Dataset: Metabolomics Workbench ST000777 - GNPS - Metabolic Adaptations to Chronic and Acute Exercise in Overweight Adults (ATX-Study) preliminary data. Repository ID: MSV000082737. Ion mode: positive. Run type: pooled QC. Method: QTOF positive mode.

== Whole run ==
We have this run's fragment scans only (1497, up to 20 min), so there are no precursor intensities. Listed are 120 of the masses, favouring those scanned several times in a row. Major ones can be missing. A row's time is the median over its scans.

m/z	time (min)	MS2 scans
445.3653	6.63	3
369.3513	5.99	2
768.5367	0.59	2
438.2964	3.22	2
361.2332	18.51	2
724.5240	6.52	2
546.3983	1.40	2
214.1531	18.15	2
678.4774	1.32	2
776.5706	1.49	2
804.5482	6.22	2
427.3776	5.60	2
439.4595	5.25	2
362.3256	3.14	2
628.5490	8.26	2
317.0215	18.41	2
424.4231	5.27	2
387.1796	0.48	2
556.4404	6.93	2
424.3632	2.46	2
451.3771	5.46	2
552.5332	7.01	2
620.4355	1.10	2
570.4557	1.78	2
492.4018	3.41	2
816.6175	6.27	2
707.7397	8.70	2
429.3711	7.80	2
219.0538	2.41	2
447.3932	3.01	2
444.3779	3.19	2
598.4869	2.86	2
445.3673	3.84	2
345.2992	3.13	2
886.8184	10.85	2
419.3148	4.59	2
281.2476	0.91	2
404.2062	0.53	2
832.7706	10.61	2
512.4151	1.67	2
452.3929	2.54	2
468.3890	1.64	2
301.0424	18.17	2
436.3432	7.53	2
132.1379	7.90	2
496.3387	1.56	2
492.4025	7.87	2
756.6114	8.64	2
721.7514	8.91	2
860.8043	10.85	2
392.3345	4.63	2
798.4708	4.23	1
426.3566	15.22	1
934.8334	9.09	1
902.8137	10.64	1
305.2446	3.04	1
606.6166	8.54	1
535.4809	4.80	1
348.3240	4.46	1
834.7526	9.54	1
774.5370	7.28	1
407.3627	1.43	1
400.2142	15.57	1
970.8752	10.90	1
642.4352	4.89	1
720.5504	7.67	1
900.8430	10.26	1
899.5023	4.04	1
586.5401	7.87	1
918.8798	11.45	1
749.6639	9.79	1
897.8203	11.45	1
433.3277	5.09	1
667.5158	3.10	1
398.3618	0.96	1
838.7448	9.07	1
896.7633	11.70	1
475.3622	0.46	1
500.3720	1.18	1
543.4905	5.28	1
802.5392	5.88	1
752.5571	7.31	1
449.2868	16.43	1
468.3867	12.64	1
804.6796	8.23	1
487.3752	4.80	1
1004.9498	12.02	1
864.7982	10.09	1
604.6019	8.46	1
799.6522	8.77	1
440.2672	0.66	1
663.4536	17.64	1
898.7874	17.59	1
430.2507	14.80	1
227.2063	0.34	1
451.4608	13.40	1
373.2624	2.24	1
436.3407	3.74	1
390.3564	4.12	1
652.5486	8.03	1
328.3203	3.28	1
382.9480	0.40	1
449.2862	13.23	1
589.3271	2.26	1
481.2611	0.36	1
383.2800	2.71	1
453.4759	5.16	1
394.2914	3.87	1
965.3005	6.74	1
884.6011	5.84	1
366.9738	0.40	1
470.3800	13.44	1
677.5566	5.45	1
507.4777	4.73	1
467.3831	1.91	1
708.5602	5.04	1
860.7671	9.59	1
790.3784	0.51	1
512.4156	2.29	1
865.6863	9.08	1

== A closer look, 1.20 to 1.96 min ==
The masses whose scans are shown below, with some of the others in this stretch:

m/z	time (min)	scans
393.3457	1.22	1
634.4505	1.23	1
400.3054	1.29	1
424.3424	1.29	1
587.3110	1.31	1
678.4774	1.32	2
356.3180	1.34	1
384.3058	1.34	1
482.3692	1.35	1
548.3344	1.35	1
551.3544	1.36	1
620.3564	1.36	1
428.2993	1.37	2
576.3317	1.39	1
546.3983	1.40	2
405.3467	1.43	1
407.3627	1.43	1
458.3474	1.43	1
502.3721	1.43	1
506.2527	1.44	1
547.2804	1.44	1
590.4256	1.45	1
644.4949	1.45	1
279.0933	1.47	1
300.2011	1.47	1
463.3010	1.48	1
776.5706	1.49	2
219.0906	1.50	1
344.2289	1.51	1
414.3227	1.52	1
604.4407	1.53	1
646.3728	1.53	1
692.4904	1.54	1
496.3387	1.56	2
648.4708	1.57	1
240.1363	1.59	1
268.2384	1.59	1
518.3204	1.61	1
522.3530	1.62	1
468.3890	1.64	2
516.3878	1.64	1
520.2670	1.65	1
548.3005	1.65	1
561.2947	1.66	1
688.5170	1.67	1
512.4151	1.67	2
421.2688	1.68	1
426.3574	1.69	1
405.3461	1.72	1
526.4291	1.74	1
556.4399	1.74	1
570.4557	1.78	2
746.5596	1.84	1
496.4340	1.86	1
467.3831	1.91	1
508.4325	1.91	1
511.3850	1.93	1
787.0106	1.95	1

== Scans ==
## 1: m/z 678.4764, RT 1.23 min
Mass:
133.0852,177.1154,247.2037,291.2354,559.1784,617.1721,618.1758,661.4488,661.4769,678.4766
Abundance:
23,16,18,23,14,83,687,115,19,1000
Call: Ion formula probably C35H68NO11+.

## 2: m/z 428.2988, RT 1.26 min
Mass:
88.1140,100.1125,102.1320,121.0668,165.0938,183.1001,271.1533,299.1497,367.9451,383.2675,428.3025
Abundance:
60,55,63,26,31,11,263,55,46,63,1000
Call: Small ions: 100.1125 C6H14N+. Ranked ion formulas (unconfirmed): C23H42NO6+ 0.40.

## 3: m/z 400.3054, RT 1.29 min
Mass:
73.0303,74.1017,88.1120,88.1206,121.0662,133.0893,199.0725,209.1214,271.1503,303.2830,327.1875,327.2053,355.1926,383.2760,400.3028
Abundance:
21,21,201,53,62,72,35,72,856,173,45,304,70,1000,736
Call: The ion is C22H42NO5+. A better scan would help confirm this.

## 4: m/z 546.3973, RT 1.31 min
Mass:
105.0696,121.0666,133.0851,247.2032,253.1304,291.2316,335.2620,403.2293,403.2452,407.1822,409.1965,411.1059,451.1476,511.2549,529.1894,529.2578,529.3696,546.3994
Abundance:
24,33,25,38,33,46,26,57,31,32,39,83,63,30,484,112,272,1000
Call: The ion is C29H56NO8+. A better scan would help confirm this.

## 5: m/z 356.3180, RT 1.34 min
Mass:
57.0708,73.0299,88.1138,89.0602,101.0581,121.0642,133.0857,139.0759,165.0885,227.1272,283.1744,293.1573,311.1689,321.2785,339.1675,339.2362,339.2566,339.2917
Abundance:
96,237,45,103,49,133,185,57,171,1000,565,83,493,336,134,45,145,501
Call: Precursor loses NH3 to 339.2917. Small ions: 89.0602 C4H9O2+, 57.0708 C4H9+.

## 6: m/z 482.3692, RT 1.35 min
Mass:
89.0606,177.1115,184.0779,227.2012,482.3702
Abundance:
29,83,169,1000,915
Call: Ion formula probably C24H52NO8+. A better scan would help confirm this. (p = 0.65).
Assigned peaks:
- 177.1115: C8H17O4+
- 227.2012: C14H27O2+
- 482.3702: C24H52NO8+ precursor
Structure candidates for C24H48O8 [M+NH4]+, most likely first:
- 0.41 CCCCCCCCCCCC(=O)OCCOCCOCCOCCOCCOCCO
- 0.59 something else

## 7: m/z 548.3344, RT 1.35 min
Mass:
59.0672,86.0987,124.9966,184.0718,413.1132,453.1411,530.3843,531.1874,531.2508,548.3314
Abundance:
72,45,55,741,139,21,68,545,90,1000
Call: Ion formula probably C27H51NO8P+.

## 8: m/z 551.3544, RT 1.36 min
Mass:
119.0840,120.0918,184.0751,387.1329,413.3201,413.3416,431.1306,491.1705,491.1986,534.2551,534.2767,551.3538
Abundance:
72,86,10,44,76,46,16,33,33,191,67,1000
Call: Ion formula probably C29H52NaO8+. This ion alone may not settle the call.

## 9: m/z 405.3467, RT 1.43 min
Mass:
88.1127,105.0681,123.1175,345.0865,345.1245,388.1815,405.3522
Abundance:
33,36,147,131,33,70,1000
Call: Small ions: 123.1175 C9H15+, 88.1127 C5H14N+.

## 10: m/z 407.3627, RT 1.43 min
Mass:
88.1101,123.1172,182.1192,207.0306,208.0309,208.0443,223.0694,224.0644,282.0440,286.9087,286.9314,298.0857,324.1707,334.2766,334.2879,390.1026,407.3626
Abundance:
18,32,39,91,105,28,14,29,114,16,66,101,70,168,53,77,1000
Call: Ion formula probably C25H47N2O2+. A better scan would help confirm this.

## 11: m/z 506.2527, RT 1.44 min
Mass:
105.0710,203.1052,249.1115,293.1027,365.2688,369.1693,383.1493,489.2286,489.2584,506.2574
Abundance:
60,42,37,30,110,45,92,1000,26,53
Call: Ion formula probably C30H36NO6+. (p = 0.57).
Assigned peaks:
- 369.1693: C22H25O5+
- 383.1493: C22H23O6+
- 489.2286: C30H33O6+ (loss of NH3)
- 506.2574: C30H36NO6+ precursor

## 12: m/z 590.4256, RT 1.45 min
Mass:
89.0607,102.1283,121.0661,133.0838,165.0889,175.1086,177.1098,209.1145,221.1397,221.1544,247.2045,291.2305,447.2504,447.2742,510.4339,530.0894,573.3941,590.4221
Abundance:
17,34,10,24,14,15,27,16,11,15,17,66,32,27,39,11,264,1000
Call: Ion formula probably C31H60NO9+. A better scan would help confirm this.

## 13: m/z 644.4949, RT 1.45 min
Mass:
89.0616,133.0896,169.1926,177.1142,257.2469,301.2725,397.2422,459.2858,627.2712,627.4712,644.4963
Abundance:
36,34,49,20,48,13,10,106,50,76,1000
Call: The ion is C32H70NO11+. A better scan would help confirm this.

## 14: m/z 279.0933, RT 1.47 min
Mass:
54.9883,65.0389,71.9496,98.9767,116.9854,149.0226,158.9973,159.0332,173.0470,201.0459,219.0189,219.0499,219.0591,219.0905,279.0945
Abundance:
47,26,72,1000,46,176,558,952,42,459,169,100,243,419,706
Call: Reads as metal adduct ion. (p = 0.62)

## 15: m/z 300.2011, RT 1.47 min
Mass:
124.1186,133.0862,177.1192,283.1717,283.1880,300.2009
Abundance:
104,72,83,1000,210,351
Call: The ion is C12H30NO7+. A better scan would help confirm this.

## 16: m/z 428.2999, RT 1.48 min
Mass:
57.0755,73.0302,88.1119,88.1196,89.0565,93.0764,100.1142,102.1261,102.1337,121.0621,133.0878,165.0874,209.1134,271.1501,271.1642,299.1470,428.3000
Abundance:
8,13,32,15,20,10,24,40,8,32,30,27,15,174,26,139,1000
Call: Ion formula probably C23H42NO6+. A better scan would help confirm this.

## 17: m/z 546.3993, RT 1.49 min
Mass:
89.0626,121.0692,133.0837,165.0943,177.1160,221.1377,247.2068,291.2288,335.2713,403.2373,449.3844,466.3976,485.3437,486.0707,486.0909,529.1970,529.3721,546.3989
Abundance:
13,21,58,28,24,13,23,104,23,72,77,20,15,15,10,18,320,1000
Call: Ion C29H56NO8+, likely [M+NH4]+ of C29H52O8; structure open. A better scan would help confirm this. (p = 0.82).
Assigned peaks:
- 247.2068: C17H27O+
- 449.3844: C25H53O6+ (loss of C4H3NO2)
- 529.3721: C29H53O8+ (loss of NH3)
- 546.3989: C29H56NO8+ precursor
Structure candidates for C29H52O8 [M+NH4]+, most likely first:
- 0.25 CCCCCCC(C)(C)c1ccc(OCCOCCOCCOCCOCCOCCOCCO)cc1
- 0.12 CCCCCCCCCc1ccc(OCCOCCOCCOCCOCCOCCOCCO)cc1
- 0.04 CCC(C)CCC(CC)c1ccc(OCCOCCOCCOCCOCCOCCOCCO)cc1
- 0.03 CC(C)CCCCCCc1ccc(OCCOCCOCCOCCOCCOCCOCCO)cc1
- 0.56 something else

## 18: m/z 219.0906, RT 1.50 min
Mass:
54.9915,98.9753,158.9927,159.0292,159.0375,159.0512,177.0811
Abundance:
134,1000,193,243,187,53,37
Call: Reads as metal adduct ion. (p = 0.71)

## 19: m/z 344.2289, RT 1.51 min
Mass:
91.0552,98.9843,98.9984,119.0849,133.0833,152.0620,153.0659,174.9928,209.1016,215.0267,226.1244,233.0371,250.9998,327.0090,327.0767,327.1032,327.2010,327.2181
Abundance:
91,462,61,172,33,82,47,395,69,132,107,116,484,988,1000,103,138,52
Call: Small ions: 119.0849 C9H11+, 91.0552 C7H7+.

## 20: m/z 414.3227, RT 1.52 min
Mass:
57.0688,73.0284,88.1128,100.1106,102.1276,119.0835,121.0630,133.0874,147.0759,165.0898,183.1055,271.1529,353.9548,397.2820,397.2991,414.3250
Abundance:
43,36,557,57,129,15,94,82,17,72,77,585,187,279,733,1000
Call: Small ions: 102.1276 C6H16N+, 88.1128 C5H14N+.

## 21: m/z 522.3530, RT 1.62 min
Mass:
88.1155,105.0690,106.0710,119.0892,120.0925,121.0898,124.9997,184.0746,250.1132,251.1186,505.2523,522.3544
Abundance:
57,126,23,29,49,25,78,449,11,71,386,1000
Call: The ion is C26H53NO7P+. (p = 1.00). Class: Glycerophospholipids.
Assigned peaks:
- 105.0690: C8H9+
- 120.0925: C9H12+•
- 124.9997: C2H6O4P+
- 184.0746: C12H10NO+
- 522.3544: C26H53NO7P+ precursor

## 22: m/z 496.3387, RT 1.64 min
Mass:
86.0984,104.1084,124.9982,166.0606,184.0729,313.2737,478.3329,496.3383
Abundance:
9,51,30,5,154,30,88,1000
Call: Level 3: LPC 16:0 | C24H50NO7P | [M+H]+.
Assigned peaks:
- 184.0729: C5H15NO4P+
- 313.2737: C19H37O3+
- 496.3383: C24H51NO7P+ precursor

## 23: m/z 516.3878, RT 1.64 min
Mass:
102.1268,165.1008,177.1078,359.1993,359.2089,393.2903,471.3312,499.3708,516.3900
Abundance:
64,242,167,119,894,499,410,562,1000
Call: Precursor loses C2H7N to 471.3312. Small ions: 102.1268 C6H16N+.

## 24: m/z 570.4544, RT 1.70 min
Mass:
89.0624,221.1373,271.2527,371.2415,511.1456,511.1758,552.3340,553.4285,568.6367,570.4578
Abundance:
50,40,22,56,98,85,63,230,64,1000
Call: Ion formula probably C29H64NO9+. A better scan would help confirm this.

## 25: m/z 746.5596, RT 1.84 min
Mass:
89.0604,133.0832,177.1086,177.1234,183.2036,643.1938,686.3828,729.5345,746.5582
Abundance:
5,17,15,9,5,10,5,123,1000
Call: Ion formula probably C37H80NO13+. The call may need more than this one scan. (p = 0.57).
Assigned peaks:
- 89.0604: C4H9O2+
- 729.5345: C37H77O13+ (loss of NH3)
- 746.5582: C37H80NO13+ precursor
Structure candidates for C37H76O13 [M+NH4]+, most likely first:
- 0.17 CCCCCCCCCCCCCOCCOCCOCCOCCOCCOCCOCCOCCOCCOCCOCCOCCO
- 0.83 something else

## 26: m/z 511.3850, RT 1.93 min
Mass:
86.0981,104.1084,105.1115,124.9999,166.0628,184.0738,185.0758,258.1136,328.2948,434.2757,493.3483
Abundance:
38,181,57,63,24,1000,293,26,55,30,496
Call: Ion C25H56N2O6P+, likely [M+NH4]+ of C25H52NO6P; structure open. (p = 0.75). Class: Glycerophospholipids.
Assigned peaks:
- 124.9999: C2H6O4P+
- 184.0738: C5H15NO4P+

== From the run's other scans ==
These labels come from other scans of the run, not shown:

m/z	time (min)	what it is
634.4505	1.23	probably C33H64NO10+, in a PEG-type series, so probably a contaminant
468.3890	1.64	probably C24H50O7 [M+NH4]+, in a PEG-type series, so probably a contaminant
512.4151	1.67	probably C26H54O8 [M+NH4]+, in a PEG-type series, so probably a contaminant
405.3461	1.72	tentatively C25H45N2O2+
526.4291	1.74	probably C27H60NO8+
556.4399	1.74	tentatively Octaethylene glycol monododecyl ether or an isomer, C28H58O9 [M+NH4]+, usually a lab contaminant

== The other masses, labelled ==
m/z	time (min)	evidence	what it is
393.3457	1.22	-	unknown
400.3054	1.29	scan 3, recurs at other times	probably C22H42NO5+ (perhaps background, or a peak's tail)
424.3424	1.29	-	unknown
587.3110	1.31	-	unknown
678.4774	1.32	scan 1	tentatively C35H68NO11+, in a PEG-type series, so probably a contaminant
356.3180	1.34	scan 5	unknown
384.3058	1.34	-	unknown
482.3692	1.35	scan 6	tentatively C24H52NO8+
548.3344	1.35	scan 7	tentatively C27H51NO8P+
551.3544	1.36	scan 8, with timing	probably [M+Na]+ of the molecule that gives 546.3983 (C29H52O8), in a PEG-type series, so probably a contaminant
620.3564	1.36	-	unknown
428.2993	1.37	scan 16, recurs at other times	tentatively C23H42NO6+ (perhaps background, or a peak's tail)
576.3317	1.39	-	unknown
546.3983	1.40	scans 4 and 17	probably C29H52O8 [M+NH4]+, in a PEG-type series, so probably a contaminant
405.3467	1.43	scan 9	unknown
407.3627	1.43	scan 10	tentatively C25H47N2O2+
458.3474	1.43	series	probably a PEG-type polymer or detergent, one of a series with steps of C2H4O
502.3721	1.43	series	probably a PEG-type polymer or detergent, one of a series with steps of C2H4O
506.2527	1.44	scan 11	tentatively C30H36NO6+
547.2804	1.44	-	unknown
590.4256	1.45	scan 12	tentatively C31H60NO9+, in a PEG-type series, so probably a contaminant
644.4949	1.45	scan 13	probably C32H70NO11+, in a PEG-type series, so probably a contaminant
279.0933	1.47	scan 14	probably a metal adduct ion
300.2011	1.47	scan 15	probably C12H30NO7+
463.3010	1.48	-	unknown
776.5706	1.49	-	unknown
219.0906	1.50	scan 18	probably a metal adduct ion
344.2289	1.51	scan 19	unknown
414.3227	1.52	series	probably a PEG-type polymer or detergent, one of a series with steps of C2H4O
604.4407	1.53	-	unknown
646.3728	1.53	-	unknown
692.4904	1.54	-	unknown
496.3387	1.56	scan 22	LPC 16:0, C24H50NO7P [M+H]+
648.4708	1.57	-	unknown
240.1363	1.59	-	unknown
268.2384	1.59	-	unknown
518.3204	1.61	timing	probably [M+Na]+ of the molecule that gives 496.3387 (LPC 16:0)
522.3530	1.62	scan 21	C26H53NO7P+
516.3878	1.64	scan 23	unknown
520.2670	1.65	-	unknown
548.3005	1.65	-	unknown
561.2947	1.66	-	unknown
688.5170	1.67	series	probably a PEG-type polymer or detergent, one of a series with steps of C2H4O
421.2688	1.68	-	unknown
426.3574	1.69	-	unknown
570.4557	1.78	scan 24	tentatively C29H64NO9+
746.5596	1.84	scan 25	tentatively C37H80NO13+
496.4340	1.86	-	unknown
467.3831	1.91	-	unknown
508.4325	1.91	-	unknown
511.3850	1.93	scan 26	probably C25H52NO6P [M+NH4]+
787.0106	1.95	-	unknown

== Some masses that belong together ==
- At 1.40 min, 2 masses probably come from one molecule, C29H52O8, in a PEG-type series, so probably a contaminant: 546.3983 [M+NH4]+ and 551.3544 [M+Na]+.
- At 1.56 min, 2 masses probably come from one molecule, LPC 16:0 (C24H50NO7P): 496.3387 [M+H]+ and 518.3204 [M+Na]+.